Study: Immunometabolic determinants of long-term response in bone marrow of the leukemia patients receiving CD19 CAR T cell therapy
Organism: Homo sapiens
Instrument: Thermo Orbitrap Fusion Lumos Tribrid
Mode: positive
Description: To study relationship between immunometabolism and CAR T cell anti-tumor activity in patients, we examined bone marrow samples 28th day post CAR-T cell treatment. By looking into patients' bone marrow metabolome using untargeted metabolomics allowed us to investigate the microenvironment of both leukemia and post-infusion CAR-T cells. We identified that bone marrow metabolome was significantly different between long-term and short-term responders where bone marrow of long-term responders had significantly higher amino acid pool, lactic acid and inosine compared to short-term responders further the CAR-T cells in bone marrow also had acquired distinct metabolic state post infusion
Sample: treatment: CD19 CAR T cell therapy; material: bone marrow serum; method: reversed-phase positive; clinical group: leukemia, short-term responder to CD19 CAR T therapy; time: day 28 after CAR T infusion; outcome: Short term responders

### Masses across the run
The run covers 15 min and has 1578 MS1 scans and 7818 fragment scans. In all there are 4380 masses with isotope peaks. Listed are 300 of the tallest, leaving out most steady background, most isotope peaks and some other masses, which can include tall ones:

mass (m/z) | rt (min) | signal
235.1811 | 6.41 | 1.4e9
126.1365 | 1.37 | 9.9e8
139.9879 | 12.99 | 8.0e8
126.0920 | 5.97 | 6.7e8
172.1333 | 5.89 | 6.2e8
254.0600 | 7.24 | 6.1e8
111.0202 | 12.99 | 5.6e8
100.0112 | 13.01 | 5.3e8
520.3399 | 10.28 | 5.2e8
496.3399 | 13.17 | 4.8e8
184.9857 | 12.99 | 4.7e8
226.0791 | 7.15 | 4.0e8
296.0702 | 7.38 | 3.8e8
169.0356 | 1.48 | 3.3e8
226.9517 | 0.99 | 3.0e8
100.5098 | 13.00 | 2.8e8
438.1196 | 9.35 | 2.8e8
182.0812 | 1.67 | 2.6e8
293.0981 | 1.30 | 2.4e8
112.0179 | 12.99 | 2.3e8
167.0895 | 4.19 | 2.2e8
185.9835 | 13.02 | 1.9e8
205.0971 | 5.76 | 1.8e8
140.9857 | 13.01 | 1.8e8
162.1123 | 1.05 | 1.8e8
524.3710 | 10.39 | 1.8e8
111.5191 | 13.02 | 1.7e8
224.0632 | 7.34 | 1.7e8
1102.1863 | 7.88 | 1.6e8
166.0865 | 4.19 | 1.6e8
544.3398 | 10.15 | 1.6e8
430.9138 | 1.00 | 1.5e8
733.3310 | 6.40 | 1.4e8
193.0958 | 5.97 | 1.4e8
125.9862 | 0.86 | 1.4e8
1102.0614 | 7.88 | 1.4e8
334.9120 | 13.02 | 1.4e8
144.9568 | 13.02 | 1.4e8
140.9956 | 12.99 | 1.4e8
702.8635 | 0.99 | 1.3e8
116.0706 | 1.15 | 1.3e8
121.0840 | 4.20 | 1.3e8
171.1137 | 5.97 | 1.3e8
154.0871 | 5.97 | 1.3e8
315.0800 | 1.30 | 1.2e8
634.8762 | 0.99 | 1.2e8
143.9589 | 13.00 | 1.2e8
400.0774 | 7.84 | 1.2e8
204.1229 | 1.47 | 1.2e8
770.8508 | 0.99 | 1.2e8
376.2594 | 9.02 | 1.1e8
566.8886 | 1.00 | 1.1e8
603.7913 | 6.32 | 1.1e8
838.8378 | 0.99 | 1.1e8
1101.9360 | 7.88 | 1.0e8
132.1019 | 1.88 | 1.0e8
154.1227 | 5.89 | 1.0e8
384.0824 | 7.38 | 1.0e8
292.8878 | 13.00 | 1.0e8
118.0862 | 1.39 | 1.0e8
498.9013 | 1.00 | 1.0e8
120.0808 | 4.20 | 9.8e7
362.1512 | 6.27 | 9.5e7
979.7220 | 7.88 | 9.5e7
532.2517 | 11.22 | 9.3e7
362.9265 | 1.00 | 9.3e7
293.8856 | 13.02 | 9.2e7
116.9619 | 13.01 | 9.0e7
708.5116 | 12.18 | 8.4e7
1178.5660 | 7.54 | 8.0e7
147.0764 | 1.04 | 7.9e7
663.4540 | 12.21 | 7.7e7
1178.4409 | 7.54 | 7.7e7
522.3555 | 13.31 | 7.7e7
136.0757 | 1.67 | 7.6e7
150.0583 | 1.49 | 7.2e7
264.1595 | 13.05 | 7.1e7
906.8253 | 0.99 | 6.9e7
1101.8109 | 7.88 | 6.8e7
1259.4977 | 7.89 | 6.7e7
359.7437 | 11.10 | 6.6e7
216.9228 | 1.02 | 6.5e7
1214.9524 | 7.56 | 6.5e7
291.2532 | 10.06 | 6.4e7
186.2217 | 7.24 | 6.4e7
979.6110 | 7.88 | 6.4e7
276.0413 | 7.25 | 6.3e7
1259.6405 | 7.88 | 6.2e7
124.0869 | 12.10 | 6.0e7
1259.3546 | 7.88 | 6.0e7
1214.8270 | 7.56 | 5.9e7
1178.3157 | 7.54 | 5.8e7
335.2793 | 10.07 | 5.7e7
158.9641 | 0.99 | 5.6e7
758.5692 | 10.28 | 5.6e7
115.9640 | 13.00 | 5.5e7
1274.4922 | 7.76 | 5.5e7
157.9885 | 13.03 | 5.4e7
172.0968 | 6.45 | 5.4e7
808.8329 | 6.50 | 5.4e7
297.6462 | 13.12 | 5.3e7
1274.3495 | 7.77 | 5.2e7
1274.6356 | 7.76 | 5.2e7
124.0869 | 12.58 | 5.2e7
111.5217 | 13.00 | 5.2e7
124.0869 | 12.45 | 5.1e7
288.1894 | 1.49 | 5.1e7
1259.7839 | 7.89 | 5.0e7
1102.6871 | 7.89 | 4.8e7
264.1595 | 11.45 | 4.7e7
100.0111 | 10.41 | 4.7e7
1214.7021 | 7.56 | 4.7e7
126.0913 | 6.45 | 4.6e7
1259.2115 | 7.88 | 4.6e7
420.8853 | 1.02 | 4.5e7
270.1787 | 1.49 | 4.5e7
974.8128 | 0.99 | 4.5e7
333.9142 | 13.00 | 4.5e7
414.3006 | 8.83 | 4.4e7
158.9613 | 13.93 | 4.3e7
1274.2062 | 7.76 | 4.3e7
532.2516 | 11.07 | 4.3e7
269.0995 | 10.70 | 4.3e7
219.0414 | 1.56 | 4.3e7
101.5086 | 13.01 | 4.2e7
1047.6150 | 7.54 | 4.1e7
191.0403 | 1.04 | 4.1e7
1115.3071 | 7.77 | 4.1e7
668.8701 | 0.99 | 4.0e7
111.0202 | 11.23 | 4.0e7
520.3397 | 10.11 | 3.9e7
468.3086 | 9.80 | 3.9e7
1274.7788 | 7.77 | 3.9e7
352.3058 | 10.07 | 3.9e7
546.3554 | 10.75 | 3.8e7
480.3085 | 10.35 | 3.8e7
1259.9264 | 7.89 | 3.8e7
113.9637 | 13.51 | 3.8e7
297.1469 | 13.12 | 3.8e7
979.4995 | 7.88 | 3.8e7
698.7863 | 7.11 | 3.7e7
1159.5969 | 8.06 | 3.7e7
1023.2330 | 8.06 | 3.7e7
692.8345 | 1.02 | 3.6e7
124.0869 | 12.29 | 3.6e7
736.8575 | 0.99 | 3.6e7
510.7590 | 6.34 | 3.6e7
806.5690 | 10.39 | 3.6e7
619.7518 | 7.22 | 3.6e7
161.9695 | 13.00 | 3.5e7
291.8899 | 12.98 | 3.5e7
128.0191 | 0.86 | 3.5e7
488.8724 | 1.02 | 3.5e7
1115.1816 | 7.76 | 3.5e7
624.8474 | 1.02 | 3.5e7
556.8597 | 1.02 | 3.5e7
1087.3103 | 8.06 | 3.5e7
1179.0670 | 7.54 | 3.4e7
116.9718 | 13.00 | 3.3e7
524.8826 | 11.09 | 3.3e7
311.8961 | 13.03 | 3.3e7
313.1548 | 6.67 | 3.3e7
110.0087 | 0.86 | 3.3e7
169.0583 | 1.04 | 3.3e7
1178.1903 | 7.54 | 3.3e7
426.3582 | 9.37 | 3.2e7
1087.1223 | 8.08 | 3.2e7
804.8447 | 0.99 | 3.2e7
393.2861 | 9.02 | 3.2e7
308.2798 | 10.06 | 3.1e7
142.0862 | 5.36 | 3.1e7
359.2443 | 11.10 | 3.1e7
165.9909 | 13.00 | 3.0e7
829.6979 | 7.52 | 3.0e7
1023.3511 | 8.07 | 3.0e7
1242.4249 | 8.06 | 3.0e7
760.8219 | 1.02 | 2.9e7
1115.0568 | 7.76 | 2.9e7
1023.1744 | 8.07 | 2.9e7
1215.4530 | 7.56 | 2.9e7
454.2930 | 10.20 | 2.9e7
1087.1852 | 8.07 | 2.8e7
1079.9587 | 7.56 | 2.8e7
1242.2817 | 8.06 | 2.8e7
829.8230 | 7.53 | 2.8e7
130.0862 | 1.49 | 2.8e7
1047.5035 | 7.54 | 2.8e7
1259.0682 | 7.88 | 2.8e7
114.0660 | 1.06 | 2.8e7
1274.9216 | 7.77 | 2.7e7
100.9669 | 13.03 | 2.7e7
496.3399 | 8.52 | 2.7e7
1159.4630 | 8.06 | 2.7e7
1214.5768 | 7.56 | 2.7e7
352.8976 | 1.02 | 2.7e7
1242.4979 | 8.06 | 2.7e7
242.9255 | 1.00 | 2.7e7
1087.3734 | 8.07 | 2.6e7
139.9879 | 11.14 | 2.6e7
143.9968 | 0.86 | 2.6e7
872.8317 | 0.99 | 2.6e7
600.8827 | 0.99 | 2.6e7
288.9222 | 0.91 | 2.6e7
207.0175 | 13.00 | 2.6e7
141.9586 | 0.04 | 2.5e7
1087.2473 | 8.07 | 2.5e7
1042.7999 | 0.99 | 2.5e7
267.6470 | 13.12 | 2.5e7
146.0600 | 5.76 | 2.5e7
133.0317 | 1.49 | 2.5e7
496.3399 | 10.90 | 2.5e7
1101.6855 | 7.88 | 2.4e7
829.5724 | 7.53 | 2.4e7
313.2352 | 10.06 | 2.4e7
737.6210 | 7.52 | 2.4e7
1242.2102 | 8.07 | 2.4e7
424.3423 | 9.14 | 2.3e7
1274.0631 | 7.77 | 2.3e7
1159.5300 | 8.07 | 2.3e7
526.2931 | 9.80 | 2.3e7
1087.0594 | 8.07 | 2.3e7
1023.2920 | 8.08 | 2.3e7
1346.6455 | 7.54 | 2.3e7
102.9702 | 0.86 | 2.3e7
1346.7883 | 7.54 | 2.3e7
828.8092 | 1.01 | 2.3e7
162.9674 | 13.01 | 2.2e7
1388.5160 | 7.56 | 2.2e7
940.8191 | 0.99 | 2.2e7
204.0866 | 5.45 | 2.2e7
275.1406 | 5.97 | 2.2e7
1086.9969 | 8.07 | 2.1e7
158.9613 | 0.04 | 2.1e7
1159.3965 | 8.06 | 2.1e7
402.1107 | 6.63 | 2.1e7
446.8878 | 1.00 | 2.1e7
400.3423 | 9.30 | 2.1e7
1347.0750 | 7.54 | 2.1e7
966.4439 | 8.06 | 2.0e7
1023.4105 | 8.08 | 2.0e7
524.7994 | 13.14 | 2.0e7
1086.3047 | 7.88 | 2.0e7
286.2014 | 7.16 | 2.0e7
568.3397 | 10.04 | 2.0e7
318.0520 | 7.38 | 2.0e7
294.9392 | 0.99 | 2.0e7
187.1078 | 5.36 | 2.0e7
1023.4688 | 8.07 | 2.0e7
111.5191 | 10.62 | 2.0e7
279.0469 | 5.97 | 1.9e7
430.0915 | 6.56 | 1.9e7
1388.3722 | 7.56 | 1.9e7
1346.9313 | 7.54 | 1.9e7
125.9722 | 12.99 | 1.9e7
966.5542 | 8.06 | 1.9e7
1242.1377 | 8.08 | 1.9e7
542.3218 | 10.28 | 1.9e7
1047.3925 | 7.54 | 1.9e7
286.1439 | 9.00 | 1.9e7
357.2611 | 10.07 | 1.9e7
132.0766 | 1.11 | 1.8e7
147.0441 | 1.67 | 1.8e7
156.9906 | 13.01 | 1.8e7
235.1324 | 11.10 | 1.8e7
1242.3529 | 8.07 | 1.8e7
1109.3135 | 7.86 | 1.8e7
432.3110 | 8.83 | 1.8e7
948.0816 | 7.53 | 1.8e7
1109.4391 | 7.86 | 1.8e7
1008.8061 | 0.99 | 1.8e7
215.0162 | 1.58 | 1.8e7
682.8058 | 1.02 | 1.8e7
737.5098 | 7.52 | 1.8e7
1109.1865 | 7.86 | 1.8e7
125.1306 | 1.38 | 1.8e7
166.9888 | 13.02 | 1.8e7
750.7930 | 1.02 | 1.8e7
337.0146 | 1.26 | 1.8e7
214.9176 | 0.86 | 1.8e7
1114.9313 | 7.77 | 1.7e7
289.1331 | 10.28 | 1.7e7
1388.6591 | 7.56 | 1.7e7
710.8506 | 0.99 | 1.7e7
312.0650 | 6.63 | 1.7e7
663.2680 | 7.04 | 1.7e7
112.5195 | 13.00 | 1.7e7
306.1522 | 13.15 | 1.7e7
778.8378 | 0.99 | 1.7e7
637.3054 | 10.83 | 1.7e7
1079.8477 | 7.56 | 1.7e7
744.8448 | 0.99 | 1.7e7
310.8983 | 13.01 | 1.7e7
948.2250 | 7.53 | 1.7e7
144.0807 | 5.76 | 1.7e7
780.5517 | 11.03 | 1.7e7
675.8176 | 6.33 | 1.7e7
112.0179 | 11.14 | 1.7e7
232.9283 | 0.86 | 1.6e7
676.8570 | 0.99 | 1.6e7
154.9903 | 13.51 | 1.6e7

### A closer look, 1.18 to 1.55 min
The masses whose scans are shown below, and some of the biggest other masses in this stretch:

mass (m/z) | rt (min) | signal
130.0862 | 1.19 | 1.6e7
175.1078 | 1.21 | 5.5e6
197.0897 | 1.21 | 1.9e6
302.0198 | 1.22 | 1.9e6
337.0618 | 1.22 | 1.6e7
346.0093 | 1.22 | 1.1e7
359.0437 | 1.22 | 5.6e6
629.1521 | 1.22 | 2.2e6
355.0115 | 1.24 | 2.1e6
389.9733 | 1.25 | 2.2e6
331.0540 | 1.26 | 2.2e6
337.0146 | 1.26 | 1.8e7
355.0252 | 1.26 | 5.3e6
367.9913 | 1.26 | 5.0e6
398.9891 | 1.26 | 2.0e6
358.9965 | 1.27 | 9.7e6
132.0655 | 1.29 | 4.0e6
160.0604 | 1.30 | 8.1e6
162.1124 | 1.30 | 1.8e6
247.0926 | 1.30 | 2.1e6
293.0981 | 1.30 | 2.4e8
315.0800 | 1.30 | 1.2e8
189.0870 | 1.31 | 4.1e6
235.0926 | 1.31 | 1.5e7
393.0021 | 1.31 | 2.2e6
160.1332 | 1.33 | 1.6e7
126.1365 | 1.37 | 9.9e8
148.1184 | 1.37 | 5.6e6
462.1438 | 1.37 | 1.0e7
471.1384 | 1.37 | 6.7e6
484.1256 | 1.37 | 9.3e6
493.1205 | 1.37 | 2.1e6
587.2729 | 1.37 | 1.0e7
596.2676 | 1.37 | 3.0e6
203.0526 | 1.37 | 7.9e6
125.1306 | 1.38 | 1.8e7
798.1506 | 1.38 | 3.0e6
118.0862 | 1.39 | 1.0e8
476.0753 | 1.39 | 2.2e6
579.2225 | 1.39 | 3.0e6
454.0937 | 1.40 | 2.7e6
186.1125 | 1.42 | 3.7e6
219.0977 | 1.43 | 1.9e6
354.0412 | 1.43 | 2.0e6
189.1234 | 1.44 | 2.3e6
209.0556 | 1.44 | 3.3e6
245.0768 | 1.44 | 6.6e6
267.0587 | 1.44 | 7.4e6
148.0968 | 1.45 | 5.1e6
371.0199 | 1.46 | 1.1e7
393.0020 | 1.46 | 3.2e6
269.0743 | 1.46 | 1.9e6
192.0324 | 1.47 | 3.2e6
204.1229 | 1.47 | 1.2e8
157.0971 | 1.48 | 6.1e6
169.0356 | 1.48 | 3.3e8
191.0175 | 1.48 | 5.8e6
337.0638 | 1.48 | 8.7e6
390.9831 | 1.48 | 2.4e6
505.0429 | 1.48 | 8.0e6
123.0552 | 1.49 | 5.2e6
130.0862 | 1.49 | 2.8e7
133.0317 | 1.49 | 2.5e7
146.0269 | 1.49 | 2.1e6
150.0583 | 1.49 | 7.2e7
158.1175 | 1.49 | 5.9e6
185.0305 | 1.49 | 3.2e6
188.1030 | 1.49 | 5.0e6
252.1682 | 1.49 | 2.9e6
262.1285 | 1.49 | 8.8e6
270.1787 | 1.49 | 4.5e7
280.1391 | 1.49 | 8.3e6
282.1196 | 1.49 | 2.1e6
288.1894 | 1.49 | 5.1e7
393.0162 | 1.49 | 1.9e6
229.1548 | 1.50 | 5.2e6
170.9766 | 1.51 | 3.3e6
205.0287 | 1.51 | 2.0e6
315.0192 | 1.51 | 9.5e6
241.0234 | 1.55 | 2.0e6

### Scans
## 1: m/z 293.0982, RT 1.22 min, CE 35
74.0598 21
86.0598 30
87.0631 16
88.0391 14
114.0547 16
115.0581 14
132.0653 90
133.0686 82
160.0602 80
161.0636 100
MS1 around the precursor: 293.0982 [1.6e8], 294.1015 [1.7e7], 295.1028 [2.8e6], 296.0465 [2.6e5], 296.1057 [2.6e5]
Likely EDTA, O=C(O)CN(CCN(CC(=O)O)CC(=O)O)CC(=O)O (C10H16N2O8, [M+H]+). (p = 0.73). Likely class: Carboxylic acids and derivatives.
Peak formulas, by exact mass: 160.0602 C6H10NO4+ (piece *CCN(CC(=O)O)CC(=O)O) | 132.0653 C5H10NO3+ (C5H7NO5 lost) | 114.0547 C5H8NO2+ (C5H9NO6 lost) | 88.0391 C3H6NO2+ | 86.0598 C4H8NO+ | 74.0598 C3H8NO+
Chance of each structure for C10H16N2O8 [M+H]+: EDTA, O=C(O)CN(CCN(CC(=O)O)CC(=O)O)CC(=O)O: 0.73 | none of these: 0.27

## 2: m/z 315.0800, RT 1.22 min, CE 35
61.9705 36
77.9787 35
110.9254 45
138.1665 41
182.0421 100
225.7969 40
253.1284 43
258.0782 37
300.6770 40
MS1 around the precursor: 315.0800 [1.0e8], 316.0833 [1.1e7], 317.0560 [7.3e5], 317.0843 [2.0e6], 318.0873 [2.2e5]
Appears at about the same time as scan 1, and together they fit one molecule, C10H16N2O8, as [M+H]+ there and [M+Na]+ here. So this ion is probably C10H16N2NaO8+.

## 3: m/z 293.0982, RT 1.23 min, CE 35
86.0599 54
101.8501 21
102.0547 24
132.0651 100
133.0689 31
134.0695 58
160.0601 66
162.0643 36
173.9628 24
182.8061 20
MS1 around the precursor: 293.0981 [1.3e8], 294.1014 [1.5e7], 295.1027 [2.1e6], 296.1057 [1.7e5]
Likely EDTA, O=C(O)CN(CCN(CC(=O)O)CC(=O)O)CC(=O)O (C10H16N2O8, [M+H]+). (p = 0.74).
Peak formulas, by exact mass: 160.0601 C6H10NO4+ (piece *CCN(CC(=O)O)CC(=O)O) | 132.0651 C5H10NO3+ (C5H7NO5 lost) | 102.0547 C4H8NO2+ (C6H9NO6 lost) | 86.0599 C4H8NO+
Chance of each structure for C10H16N2O8 [M+H]+: EDTA, O=C(O)CN(CCN(CC(=O)O)CC(=O)O)CC(=O)O: 0.74 | CC(N(CC(=O)O)CC(=O)O)N(CC(=O)O)CC(=O)O: 0.03 | none of these: 0.23

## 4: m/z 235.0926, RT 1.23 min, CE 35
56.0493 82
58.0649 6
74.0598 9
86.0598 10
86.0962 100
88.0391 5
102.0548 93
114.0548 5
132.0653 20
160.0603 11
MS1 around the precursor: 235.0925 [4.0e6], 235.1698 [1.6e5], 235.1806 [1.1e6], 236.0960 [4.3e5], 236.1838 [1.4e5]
Tentatively Ethylenediaminetriacetic acid, O=C(O)CNCCN(CC(=O)O)CC(=O)O (C8H14N2O6, [M+H]+). (p = 0.68). Likely class: Carboxylic acids and derivatives.
Peak formulas, by exact mass: 160.0603 C6H10NO4+ (C2H5NO2 lost) | 132.0653 C5H10NO3+ (C3H5NO3 lost) | 114.0548 C5H8NO2+ (C3H7NO4 lost) | 102.0548 C4H8NO2+ (C4H7NO4 lost) | 88.0391 C3H6NO2+ (C5H9NO4 lost) | 86.0962 C5H12N+ (C3H3NO6 lost) | 86.0598 C4H8NO+ (C4H7NO5 lost) | 74.0598 C3H8NO+ (C5H7NO5 lost) | 58.0649 C3H8N+ (C5H7NO6 lost) | 56.0493 C3H6N+ (C5H9NO6 lost)
Chance of each structure for C8H14N2O6 [M+H]+: Ethylenediaminetriacetic acid, O=C(O)CNCCN(CC(=O)O)CC(=O)O: 0.68 | none of these: 0.32

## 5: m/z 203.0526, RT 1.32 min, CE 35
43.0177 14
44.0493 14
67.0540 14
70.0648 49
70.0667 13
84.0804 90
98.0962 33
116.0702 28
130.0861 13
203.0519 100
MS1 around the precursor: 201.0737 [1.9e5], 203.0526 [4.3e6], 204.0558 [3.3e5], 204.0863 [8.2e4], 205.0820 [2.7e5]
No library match. Formula: undetermined.

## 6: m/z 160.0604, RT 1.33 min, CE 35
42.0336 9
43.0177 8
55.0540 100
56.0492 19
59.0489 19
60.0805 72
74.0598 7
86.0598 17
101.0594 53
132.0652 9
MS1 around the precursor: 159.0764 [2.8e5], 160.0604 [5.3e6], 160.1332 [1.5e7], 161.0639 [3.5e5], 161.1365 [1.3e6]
Comes out with scan 1, whose fragments include this mass, so it may be a piece formed before the scan. Going by this scan only: Best ion formula, uncertain: C6H10NO4+. May be an in-source fragment. (p = 0.85) The spectrum may be mixed.
Peak formulas, by exact mass: 132.0652 C5H10NO3+ (CO lost) | 101.0594 C5H9O2+ (CHNO2 lost) | 86.0598 C4H8NO+ (C2H2O3 lost) | 74.0598 C3H8NO+ (C3H2O3 lost) | 60.0805 C3H10N+ (C3O4 lost) | 59.0489 C3H7O+ (C3H3NO3 lost) | 56.0492 C3H6N+ (C3H4O4 lost) | 55.0540 C4H7+ (C2H3NO4 lost) | 43.0177 C2H3O+ (C4H7NO3 lost) | 42.0336 C2H4N+ (C4H6O4 lost)

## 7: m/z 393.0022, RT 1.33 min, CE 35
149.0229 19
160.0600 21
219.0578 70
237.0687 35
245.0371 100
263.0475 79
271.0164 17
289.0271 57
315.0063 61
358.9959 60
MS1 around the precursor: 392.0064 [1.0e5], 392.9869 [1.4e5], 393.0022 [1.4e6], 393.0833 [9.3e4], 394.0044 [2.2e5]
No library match. Formula: undetermined.

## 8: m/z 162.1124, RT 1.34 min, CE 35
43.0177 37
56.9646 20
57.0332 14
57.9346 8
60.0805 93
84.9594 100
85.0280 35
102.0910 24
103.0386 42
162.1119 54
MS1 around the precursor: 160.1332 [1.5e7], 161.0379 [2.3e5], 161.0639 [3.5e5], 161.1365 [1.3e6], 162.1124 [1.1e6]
Composition C7H16NO3+; not identified further. (p = 1.00). Likely class: Organonitrogen compounds.
Peak formulas, by exact mass: 162.1119 C7H16NO3+ (precursor) | 103.0386 C4H7O3+ (C3H9N lost) | 102.0910 C5H12NO+ (C2H4O2 lost) | 85.0280 C4H5O2+ | 60.0805 C3H10N+ (C4H6O3 lost) | 57.0332 C3H5O+ (C4H11NO2 lost) | 43.0177 C2H3O+ (C5H13NO2 lost)

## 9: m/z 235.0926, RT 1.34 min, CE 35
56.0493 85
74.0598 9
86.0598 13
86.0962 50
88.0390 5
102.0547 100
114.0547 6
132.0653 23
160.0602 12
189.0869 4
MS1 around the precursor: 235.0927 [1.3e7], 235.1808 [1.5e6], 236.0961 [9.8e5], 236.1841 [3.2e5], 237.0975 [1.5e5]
Tentatively Ethylenediaminetriacetic acid, O=C(O)CNCCN(CC(=O)O)CC(=O)O (C8H14N2O6, [M+H]+). (p = 0.68). Likely class: Carboxylic acids and derivatives.
Peak formulas, by exact mass: 189.0869 C7H13N2O4+ (CH2O2 lost) | 160.0602 C6H10NO4+ (C2H5NO2 lost) | 132.0653 C5H10NO3+ (C3H5NO3 lost) | 114.0547 C5H8NO2+ (C3H7NO4 lost) | 102.0547 C4H8NO2+ (C4H7NO4 lost) | 88.0390 C3H6NO2+ (C5H9NO4 lost) | 86.0962 C5H12N+ (C3H3NO6 lost) | 86.0598 C4H8NO+ (C4H7NO5 lost) | 74.0598 C3H8NO+ (C5H7NO5 lost) | 56.0493 C3H6N+ (C5H9NO6 lost)
Chance of each structure for C8H14N2O6 [M+H]+: Ethylenediaminetriacetic acid, O=C(O)CNCCN(CC(=O)O)CC(=O)O: 0.68 | none of these: 0.32

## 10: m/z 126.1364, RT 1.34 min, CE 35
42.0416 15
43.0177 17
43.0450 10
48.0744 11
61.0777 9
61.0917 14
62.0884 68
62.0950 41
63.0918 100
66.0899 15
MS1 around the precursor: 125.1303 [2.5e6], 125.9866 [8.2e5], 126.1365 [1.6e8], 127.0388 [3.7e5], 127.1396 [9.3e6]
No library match. Formula: undetermined.

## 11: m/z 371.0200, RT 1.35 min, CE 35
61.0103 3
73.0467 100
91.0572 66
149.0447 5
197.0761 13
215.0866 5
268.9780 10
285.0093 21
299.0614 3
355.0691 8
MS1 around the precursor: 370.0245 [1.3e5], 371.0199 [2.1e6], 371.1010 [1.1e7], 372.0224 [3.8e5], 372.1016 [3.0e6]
Reads as siloxane background ion. (p = 0.95) The spectrum may be mixed.

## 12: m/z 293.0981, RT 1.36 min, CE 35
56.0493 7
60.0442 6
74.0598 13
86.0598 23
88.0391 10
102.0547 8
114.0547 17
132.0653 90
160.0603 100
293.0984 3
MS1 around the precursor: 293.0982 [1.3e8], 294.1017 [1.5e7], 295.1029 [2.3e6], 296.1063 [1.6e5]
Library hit: EDTA; C10H16N2O8; [M+H]+; N(CCN(CC(=O)O)CC(=O)O)(CC(=O)O)CC(=O)O. Compound class: Carboxylic acids and derivatives.
Peak formulas, by exact mass: 293.0984 C10H17N2O8+ (precursor) | 160.0603 C6H10NO4+ (piece *CCN(CC(=O)O)CC(=O)O) | 132.0653 C5H10NO3+ (C5H7NO5 lost) | 114.0547 C5H8NO2+ (C5H9NO6 lost) | 102.0547 C4H8NO2+ (C6H9NO6 lost) | 88.0391 C3H6NO2+ | 86.0598 C4H8NO+ | 74.0598 C3H8NO+ | 60.0442 C2H6NO+ | 56.0493 C3H6N+

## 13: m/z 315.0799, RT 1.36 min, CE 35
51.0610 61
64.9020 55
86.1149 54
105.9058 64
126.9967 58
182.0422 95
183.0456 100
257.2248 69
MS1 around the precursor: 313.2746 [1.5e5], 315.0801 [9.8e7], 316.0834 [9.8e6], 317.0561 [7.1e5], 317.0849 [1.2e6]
Comes out with scan 1, and the two masses fit one molecule, C10H16N2O8, as [M+H]+ there and [M+Na]+ here. The ion is then C10H16N2NaO8+.

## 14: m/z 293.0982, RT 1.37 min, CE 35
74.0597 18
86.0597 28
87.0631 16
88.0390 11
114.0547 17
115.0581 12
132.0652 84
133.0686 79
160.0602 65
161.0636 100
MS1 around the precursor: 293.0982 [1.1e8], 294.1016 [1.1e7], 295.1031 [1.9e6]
Likely EDTA, O=C(O)CN(CCN(CC(=O)O)CC(=O)O)CC(=O)O (C10H16N2O8, [M+H]+). (p = 0.73). Likely class: Carboxylic acids and derivatives.
Peak formulas, by exact mass: 160.0602 C6H10NO4+ (piece *CCN(CC(=O)O)CC(=O)O) | 132.0652 C5H10NO3+ (C5H7NO5 lost) | 114.0547 C5H8NO2+ (C5H9NO6 lost) | 88.0390 C3H6NO2+ | 86.0597 C4H8NO+ | 74.0597 C3H8NO+
Chance of each structure for C10H16N2O8 [M+H]+: EDTA, O=C(O)CN(CCN(CC(=O)O)CC(=O)O)CC(=O)O: 0.73 | none of these: 0.27

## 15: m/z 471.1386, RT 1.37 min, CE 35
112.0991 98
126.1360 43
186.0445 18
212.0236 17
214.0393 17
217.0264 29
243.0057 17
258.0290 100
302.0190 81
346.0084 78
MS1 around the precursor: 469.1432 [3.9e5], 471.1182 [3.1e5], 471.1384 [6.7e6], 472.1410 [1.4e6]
Probably not a sample metabolite as such: iron adduct ion, FeC14H34NO11Na+. (p = 0.62)

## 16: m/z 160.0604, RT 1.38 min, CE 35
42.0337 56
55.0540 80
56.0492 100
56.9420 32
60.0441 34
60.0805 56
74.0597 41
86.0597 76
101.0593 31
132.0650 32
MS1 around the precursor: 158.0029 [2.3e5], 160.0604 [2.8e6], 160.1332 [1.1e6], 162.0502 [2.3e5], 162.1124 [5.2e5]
Elutes with scan 1, whose fragments include this mass, so it may be a piece broken off in the ion source. Going by this scan only: Composition C6H10NO4+; not identified further. (p = 0.99). Likely class: Carboxylic acids and derivatives. May be an in-source fragment.
Peak formulas, by exact mass: 132.0650 C5H10NO3+ (CO lost) | 101.0593 C5H9O2+ (CHNO2 lost) | 86.0597 C4H8NO+ (C2H2O3 lost) | 74.0597 C3H8NO+ (C3H2O3 lost) | 60.0805 C3H10N+ (C3O4 lost) | 60.0441 C2H6NO+ (C4H4O3 lost) | 56.0492 C3H6N+ (C3H4O4 lost) | 55.0540 C4H7+ (C2H3NO4 lost) | 42.0337 C2H4N+ (C4H6O4 lost)

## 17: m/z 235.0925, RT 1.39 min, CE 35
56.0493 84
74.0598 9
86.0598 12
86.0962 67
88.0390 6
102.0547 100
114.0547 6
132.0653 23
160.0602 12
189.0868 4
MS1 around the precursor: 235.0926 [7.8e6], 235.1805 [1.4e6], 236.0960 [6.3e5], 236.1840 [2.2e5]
Tentatively Ethylenediaminetriacetic acid, O=C(O)CNCCN(CC(=O)O)CC(=O)O (C8H14N2O6, [M+H]+). (p = 0.68). Likely class: Carboxylic acids and derivatives.
Peak formulas, by exact mass: 189.0868 C7H13N2O4+ (CH2O2 lost) | 160.0602 C6H10NO4+ (C2H5NO2 lost) | 132.0653 C5H10NO3+ (C3H5NO3 lost) | 114.0547 C5H8NO2+ (C3H7NO4 lost) | 102.0547 C4H8NO2+ (C4H7NO4 lost) | 88.0390 C3H6NO2+ (C5H9NO4 lost) | 86.0962 C5H12N+ (C3H3NO6 lost) | 86.0598 C4H8NO+ (C4H7NO5 lost) | 74.0598 C3H8NO+ (C5H7NO5 lost) | 56.0493 C3H6N+ (C5H9NO6 lost)
Chance of each structure for C8H14N2O6 [M+H]+: Ethylenediaminetriacetic acid, O=C(O)CNCCN(CC(=O)O)CC(=O)O: 0.68 | none of these: 0.32

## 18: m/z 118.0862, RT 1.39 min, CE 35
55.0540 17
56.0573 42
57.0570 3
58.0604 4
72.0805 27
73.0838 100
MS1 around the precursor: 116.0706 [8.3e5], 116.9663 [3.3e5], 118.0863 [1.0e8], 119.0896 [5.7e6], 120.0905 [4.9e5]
Composition C5H12NO2+; not identified further. Much of the strong signal is not assigned to this ion.

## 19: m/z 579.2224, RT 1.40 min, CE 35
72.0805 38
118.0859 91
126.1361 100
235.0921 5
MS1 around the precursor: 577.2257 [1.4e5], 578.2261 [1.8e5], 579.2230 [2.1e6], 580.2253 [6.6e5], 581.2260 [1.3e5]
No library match. Formula: undetermined.

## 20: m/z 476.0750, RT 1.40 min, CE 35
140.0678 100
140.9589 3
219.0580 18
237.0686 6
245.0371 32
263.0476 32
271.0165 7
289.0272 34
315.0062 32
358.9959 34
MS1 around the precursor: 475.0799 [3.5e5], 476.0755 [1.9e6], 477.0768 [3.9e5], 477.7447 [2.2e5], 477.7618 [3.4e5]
Best ion formula, uncertain: C22H17F2KN5OS+. Another ion of the same compound would help confirm this. (p = 0.52).
Peak formulas, by exact mass: 358.9959 C19H8F2KNS+• | 289.0272 C14H7FKN4+ (C8H10FNOS lost)

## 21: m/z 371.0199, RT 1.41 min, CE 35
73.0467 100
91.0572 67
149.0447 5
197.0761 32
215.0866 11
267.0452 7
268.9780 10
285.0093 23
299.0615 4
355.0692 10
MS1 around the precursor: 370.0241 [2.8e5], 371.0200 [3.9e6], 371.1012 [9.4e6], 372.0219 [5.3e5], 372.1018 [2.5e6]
Reads as siloxane background ion. (p = 0.95) The spectrum may be mixed.

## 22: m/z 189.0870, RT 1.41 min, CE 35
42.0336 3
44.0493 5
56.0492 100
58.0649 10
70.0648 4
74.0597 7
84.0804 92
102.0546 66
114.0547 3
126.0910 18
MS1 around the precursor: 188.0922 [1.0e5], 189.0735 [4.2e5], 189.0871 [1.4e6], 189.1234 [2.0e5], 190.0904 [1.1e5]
Composition C7H13N2O4+; not identified further. (p = 0.99). Likely class: Carboxylic acids and derivatives.
Peak formulas, by exact mass: 102.0546 C4H8NO2+ (C3H5NO2 lost) | 84.0804 C5H10N+ (C2H3NO4 lost) | 74.0597 C3H8NO+ (C4H5NO3 lost) | 70.0648 C4H8N+ (C3H5NO4 lost) | 58.0649 C3H8N+ (C4H5NO4 lost) | 56.0492 C3H6N+ (C4H7NO4 lost) | 44.0493 C2H6N+ (C5H7NO4 lost)

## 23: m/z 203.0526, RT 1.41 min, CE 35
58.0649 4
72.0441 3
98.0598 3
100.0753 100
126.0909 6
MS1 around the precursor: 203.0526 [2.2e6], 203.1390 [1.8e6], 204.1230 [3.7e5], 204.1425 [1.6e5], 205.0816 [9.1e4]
Best ion formula, uncertain: C6H12NaO6+. Much of the strong signal is not assigned to this ion.

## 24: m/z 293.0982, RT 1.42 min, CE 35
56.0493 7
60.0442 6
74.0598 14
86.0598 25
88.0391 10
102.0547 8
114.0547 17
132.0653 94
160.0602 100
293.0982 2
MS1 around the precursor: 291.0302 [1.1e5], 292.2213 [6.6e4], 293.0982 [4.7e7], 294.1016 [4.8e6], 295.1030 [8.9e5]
[M+H]+ of EDTA (C10H16N2O8); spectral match. O=C(O)CN(CCN(CC(=O)O)CC(=O)O)CC(=O)O.
Peak formulas, by exact mass: 293.0982 C10H17N2O8+ (precursor) | 160.0602 C6H10NO4+ (piece *CCN(CC(=O)O)CC(=O)O) | 132.0653 C5H10NO3+ (C5H7NO5 lost) | 114.0547 C5H8NO2+ (C5H9NO6 lost) | 102.0547 C4H8NO2+ (C6H9NO6 lost) | 88.0391 C3H6NO2+ | 86.0598 C4H8NO+ | 74.0598 C3H8NO+ | 60.0442 C2H6NO+ | 56.0493 C3H6N+

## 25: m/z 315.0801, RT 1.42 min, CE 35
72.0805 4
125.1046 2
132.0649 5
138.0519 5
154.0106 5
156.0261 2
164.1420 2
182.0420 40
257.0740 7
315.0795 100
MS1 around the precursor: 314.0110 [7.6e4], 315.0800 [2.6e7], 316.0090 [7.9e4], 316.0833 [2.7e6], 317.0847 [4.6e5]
This mass peaks at the same time as that of scan 1, and together they fit one molecule, C10H16N2O8, as [M+H]+ there and [M+Na]+ here. Level 3: C10H16N2O8 | [M+Na]+ | EDTA or isomer | N(CCN(CC(=O)O)CC(=O)O)(CC(=O)O)CC(=O)O.
Peak formulas, by exact mass: 315.0795 C10H16N2NaO8+ (precursor) | 257.0740 C8H14N2NaO6+ (C2H2O2 lost) | 182.0420 C6H9NNaO4+ (C4H7NO4 lost) | 156.0261 C4H7NNaO4+ (C6H9NO4 lost) | 154.0106 C4H5NNaO4+ (C6H11NO4 lost) | 138.0519 C5H9NNaO2+ (C5H7NO6 lost) | 72.0805 C4H10N+

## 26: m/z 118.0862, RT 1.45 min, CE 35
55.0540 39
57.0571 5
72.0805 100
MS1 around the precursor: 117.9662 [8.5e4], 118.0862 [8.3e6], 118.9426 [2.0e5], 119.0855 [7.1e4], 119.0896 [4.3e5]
Composition C5H12NO2+; not identified further. (p = 1.00). Likely class: Carboxylic acids and derivatives.
Peak formulas, by exact mass: 72.0805 C4H10N+ (CH2O2 lost) | 55.0540 C4H7+ (CH5NO2 lost)

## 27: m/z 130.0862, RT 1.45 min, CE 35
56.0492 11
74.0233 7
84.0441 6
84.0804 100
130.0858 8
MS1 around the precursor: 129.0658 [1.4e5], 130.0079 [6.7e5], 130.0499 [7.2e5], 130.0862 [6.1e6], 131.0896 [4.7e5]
Composition C6H12NO2+; not identified further. (p = 1.00). Likely class: Carboxylic acids and derivatives. May be an in-source fragment.
Peak formulas, by exact mass: 130.0858 C6H12NO2+ (precursor) | 84.0804 C5H10N+ (CH2O2 lost) | 84.0441 C4H6NO+ (C2H6O lost) | 74.0233 C2H4NO2+ (C4H8 lost) | 56.0492 C3H6N+ (C3H6O2 lost)

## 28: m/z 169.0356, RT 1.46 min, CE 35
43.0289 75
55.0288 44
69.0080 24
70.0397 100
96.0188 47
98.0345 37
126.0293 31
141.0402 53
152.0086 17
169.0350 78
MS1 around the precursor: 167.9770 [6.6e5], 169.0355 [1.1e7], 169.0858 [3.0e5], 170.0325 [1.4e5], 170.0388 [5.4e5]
Uric acid, C5H4N4O3, [M+H]+, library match (level 2). SMILES c1(O)nc2c(O)nc(O)nc2[nH]1. Compound class: Organoheterocyclic compounds > Imidazopyrimidines.
Peak formulas, by exact mass: 169.0350 C5H5N4O3+ (precursor) | 141.0402 C4H5N4O2+ (CO lost) | 126.0293 C4H4N3O2+ (HNCO lost) | 98.0345 C3H4N3O+ (C2HNO2 lost) | 96.0188 C3H2N3O+ (C2H3NO2 lost) | 69.0080 C2HN2O+ (C3H4N2O2 lost) | 55.0288 C2H3N2+ (C3H2N2O3 lost)

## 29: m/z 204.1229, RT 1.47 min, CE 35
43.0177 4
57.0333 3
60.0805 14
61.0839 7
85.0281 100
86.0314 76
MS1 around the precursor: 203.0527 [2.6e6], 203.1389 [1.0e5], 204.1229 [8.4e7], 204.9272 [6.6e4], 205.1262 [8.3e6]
Composition C9H18NO4+; not identified further. (p = 1.00). Likely class: Fatty Acyls.
Peak formulas, by exact mass: 85.0281 C4H5O2+ (C5H13NO2 lost) | 60.0805 C3H10N+ (C6H8O4 lost)

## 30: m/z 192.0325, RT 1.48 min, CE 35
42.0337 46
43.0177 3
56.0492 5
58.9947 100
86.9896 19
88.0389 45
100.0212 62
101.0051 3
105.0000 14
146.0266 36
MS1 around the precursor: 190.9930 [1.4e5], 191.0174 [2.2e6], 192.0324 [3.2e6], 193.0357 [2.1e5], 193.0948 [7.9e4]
Tentatively 2-methyl-1,3-thiazolidine-2,4-dicarboxylic acid, CC1(C(=O)O)NC(C(=O)O)CS1 (C6H9NO4S, [M+H]+). (p = 0.59). Likely class: Carboxylic acids and derivatives.
Peak formulas, by exact mass: 146.0266 C5H8NO2S+ (CH2O2 lost) | 105.0000 C3H5O2S+ (C3H5NO2 lost) | 100.0212 C4H6NS+ (C2H4O4 lost) | 88.0389 C3H6NO2+ (C3H4O2S lost) | 86.9896 C3H3OS+ (C3H7NO3 lost) | 58.9947 C2H3S+ (C4H7NO4 lost) | 56.0492 C3H6N+ (C3H4O4S lost) | 42.0337 C2H4N+ (C4H6O4S lost)
Chance of each structure for C6H9NO4S [M+H]+: 2-methyl-1,3-thiazolidine-2,4-dicarboxylic acid, CC1(C(=O)O)NC(C(=O)O)CS1: 0.59 | 2-(carboxymethyl)-1,3-thiazolidine-4-carboxylic acid, O=C(O)CC1NC(C(=O)O)CS1: 0.06 | thiomorpholine-3,5-dicarboxylic acid, O=C(O)C1CSCC(C(=O)O)N1: 0.06 | thiomorpholine-2,5-dicarboxylic acid, O=C(O)C1CSC(C(=O)O)CN1: 0.05 | 2-methyl-1,3-thiazolidine-2,5-dicarboxylic acid, CC1(C(=O)O)NCC(C(=O)O)S1: 0.04 | none of these: 0.20

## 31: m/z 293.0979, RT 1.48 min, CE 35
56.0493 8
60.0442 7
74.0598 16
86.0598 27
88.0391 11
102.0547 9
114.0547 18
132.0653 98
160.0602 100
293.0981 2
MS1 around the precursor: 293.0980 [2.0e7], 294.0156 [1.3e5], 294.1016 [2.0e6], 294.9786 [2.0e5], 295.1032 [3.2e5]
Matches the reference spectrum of EDTA. Formula C10H16N2O8, ion [M+H]+, structure C(=O)(O)CN(CCN(CC(=O)O)CC(=O)O)CC(=O)O.
Peak formulas, by exact mass: 293.0981 C10H17N2O8+ (precursor) | 160.0602 C6H10NO4+ (piece *CCN(CC(=O)O)CC(=O)O) | 132.0653 C5H10NO3+ (C5H7NO5 lost) | 114.0547 C5H8NO2+ (C5H9NO6 lost) | 102.0547 C4H8NO2+ (C6H9NO6 lost) | 88.0391 C3H6NO2+ | 86.0598 C4H8NO+ | 74.0598 C3H8NO+ | 60.0442 C2H6NO+ | 56.0493 C3H6N+

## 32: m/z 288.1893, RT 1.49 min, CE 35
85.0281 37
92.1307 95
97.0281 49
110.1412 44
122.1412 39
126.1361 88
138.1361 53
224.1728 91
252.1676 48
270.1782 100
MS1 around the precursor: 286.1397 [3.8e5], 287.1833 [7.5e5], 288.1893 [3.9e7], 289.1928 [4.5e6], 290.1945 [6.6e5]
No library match. Formula: undetermined. Losses from the precursor: H2O to 270.1782, 2 H2O to 252.1676, CH2O2 + H2O to 224.1728, C6H10O5 to 126.1361.

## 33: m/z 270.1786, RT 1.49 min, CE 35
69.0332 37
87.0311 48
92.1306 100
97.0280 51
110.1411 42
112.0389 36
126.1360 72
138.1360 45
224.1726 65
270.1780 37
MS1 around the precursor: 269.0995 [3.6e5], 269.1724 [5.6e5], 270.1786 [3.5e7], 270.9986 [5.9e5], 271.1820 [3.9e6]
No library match. Formula: undetermined. Losses from the precursor: CH2O2 to 224.1726, C5H8O4 to 138.1360.

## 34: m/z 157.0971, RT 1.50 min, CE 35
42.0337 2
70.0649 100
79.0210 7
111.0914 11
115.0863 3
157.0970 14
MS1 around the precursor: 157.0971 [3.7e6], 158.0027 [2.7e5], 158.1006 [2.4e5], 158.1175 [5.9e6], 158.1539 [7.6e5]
Likely formula C7H12N2O2 ([M+H]+, ion C7H13N2O2+). (p = 0.89). Likely class: Carboxylic acids and derivatives.
Peak formulas, by exact mass: 157.0970 C7H13N2O2+ (precursor) | 111.0914 C6H11N2+ (CH2O2 lost) | 70.0649 C4H8N+ (C3H5NO2 lost)

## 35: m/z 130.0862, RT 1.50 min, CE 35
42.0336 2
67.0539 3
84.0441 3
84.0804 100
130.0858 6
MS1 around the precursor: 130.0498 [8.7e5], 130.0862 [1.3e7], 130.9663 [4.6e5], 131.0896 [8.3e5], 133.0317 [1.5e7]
Composition C6H12NO2+; not identified further. (p = 1.00). Likely class: Carboxylic acids and derivatives. May be an in-source fragment.
Peak formulas, by exact mass: 130.0858 C6H12NO2+ (precursor) | 84.0804 C5H10N+ (CH2O2 lost)

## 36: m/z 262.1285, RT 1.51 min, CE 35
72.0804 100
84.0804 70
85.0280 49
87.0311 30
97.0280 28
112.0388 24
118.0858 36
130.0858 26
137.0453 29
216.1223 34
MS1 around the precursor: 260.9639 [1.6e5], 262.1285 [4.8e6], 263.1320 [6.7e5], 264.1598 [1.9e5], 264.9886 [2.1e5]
acylcarnitine; CAR 4:1;O2; C11H19NO6; [M+H]+. The places of the oxygens and of any double bond are not determined.
Peak formulas, by exact mass: 216.1223 C10H18NO4+ (CH2O2 lost) | 130.0858 C6H12NO2+ (C5H8O4 lost) | 118.0858 C5H12NO2+ (C6H8O4 lost) | 112.0388 C5H6NO2+ (C6H14O4 lost) | 97.0280 C5H5O2+ (C6H15NO4 lost) | 85.0280 C4H5O2+ (C7H15NO4 lost) | 84.0804 C5H10N+ (C6H10O6 lost) | 72.0804 C4H10N+ (C7H10O6 lost)

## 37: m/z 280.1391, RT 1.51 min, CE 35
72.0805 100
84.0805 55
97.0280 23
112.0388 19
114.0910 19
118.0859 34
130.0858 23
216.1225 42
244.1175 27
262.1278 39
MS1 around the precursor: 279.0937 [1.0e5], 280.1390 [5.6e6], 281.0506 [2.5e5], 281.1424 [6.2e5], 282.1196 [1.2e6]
Level 3: related to the [M+H]+ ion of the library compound, CC(C)(C)C(N)C(=O)OCC(=O)C(O)C(O)C(O)CO, with -CH2 (-14.0157 Da). (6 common, 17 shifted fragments) Formula C11H21NO7, [M+H]+. The link is tentative.
Peak formulas, by exact mass: 262.1278 C11H20NO6+ (H2O lost) | 244.1175 C11H18NO5+ (2 H2O lost) | 216.1225 C10H18NO4+ (CH2O2 + H2O lost) | 130.0858 C6H12NO2+ (C5H10O5 lost) | 118.0859 C5H12NO2+ (C6H10O5 lost) | 114.0910 C6H12NO+ (C5H10O6 lost) | 97.0280 C5H5O2+ | 84.0805 C5H10N+ (C6H12O7 lost) | 72.0805 C4H10N+

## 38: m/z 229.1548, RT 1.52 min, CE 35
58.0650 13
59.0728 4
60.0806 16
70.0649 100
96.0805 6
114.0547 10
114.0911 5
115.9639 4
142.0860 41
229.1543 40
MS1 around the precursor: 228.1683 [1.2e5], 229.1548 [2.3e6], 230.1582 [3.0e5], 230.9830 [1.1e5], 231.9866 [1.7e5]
Composition C11H21N2O3+; not identified further. (p = 0.99). Likely class: Carboxylic acids and derivatives.
Peak formulas, by exact mass: 229.1543 C11H21N2O3+ (precursor) | 142.0860 C7H12NO2+ (C4H9NO lost) | 114.0911 C6H12NO+ (C5H9NO2 lost) | 114.0547 C5H8NO2+ (C6H13NO lost) | 96.0805 C6H10N+ (C5H11NO3 lost) | 70.0649 C4H8N+ (C7H13NO3 lost) | 60.0806 C3H10N+ (C8H11NO3 lost) | 58.0650 C3H8N+ (C8H13NO3 lost)

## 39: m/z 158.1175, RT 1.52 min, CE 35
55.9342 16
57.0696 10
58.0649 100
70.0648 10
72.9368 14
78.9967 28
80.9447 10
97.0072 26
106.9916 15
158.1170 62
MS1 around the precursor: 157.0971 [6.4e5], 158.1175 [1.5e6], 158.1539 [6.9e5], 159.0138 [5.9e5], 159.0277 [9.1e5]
Composition C8H16NO2+; not identified further. (p = 0.99).
Peak formulas, by exact mass: 158.1170 C8H16NO2+ (precursor) | 70.0648 C4H8N+ (C4H8O2 lost) | 58.0649 C3H8N+ (C5H8O2 lost) | 57.0696 C4H9+ (C4H7NO2 lost)

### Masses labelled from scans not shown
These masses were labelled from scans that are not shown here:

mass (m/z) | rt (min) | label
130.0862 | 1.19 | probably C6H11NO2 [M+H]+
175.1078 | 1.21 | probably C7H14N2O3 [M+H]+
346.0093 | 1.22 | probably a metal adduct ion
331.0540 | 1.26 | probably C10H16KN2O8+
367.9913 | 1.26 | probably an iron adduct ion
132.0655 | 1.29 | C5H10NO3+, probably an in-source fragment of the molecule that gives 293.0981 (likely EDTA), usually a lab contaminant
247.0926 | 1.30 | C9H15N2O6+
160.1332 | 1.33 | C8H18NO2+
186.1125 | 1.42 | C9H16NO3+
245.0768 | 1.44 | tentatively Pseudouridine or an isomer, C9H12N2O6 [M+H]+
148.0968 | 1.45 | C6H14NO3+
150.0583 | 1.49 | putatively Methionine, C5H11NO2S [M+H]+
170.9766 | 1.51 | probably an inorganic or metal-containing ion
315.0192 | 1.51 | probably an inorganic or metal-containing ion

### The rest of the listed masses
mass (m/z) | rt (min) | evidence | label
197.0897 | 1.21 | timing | probably [M+Na]+ of the molecule that gives 175.1078 (C7H14N2O3)
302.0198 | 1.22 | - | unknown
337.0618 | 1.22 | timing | probably [M+2Na-H]+ of the molecule that gives 331.0540 (C10H16N2O8)
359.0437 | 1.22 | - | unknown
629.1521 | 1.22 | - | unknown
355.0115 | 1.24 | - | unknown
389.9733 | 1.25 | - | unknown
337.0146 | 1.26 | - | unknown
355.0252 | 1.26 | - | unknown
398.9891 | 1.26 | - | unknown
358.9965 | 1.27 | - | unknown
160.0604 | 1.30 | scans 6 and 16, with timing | C6H10NO4+, probably an in-source fragment of the molecule that gives 293.0981 (likely EDTA), usually a lab contaminant
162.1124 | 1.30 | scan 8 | C7H16NO3+
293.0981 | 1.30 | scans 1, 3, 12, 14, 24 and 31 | likely EDTA, C10H16N2O8 [M+H]+, usually a lab contaminant
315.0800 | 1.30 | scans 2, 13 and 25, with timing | probably [M+Na]+ of the molecule that gives 293.0981 (likely EDTA), usually a lab contaminant
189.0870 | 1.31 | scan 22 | C7H13N2O4+
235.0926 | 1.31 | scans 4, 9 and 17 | tentatively Ethylenediaminetriacetic acid, C8H14N2O6 [M+H]+
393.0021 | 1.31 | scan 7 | unknown
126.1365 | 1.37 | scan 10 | unknown
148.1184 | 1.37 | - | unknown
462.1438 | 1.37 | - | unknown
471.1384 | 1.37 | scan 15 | probably an iron adduct ion
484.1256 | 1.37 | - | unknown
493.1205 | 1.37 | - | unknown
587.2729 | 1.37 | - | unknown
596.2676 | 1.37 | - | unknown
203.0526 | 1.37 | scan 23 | tentatively C6H12NaO6+ (the spectrum may be mixed)
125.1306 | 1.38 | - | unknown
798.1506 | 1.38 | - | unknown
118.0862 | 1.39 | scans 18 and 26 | probably C5H12NO2+ (the spectrum may be mixed)
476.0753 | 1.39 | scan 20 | tentatively C22H17F2KN5OS+
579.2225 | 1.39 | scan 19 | unknown
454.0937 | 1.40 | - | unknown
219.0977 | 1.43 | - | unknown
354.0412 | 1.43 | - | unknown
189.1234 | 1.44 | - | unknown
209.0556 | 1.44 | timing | probably [M+H-2H2O]+ of the molecule that gives 245.0768 (tentatively Pseudouridine or an isomer)
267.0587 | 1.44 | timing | probably [M+Na]+ of the molecule that gives 245.0768 (tentatively Pseudouridine or an isomer)
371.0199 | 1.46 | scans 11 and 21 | probably a siloxane background ion
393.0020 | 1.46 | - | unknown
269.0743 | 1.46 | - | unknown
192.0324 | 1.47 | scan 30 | tentatively 2-methyl-1,3-thiazolidine-2,4-dicarboxylic acid, C6H9NO4S [M+H]+
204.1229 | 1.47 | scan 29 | C9H18NO4+
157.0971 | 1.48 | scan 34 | probably C7H12N2O2 [M+H]+
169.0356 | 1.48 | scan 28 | putatively Uric acid, C5H4N4O3 [M+H]+
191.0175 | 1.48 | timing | probably [M+Na]+ of the molecule that gives 169.0356 (putatively Uric acid)
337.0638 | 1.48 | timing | probably [2M+H]+ of the molecule that gives 169.0356 (putatively Uric acid)
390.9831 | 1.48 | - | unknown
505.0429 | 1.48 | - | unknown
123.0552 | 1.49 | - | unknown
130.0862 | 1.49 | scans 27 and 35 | C6H12NO2+
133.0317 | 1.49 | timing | probably [M+H-NH3]+ of the molecule that gives 150.0583 (putatively Methionine)
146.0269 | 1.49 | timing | probably an in-source fragment of the molecule that gives 192.0324 (C6H9NO4S)
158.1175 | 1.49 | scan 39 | C8H16NO2+
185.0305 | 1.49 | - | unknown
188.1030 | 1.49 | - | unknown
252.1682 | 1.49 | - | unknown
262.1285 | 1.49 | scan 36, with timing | CAR 4:1;O2, C11H19NO6 [M+H]+, though it may just be [M+H-H2O]+ of the molecule that gives 280.1391 (C11H21NO7)
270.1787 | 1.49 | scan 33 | unknown
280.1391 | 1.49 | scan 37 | probably C11H21NO7 [M+H]+
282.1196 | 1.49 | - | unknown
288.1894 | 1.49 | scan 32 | unknown
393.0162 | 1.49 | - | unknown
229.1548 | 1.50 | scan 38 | C11H21N2O3+
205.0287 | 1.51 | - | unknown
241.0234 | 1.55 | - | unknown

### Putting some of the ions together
- At 1.21 min, 2 masses probably come from one molecule, C7H14N2O3: 175.1078 [M+H]+ and 197.0897 [M+Na]+.
- At 1.26 min, 2 masses probably come from one molecule, C10H16N2O8: 331.0540 [M+K]+ and 337.0618 [M+2Na-H]+.
- At 1.30 min, 4 masses probably come from one molecule, likely EDTA (C10H16N2O8), usually a lab contaminant: 293.0981 [M+H]+, 315.0800 [M+Na]+, 132.0655 fragment and 160.0604 fragment.
- At 1.44 min, 3 masses probably come from one molecule, tentatively Pseudouridine or an isomer (C9H12N2O6): 245.0768 [M+H]+, 267.0587 [M+Na]+ and 209.0556 [M+H-2H2O]+.
- At 1.47 min, 2 masses probably come from one molecule, tentatively 2-methyl-1,3-thiazolidine-2,4-dicarboxylic acid (C6H9NO4S): 192.0324 [M+H]+ and 146.0269 fragment.
- At 1.48 min, 3 masses probably come from one molecule, putatively Uric acid (C5H4N4O3): 169.0356 [M+H]+, 191.0175 [M+Na]+ and 337.0638 [2M+H]+.
- At 1.49 min, 2 masses probably come from one molecule, putatively Methionine (C5H11NO2S): 150.0583 [M+H]+ and 133.0317 [M+H-NH3]+.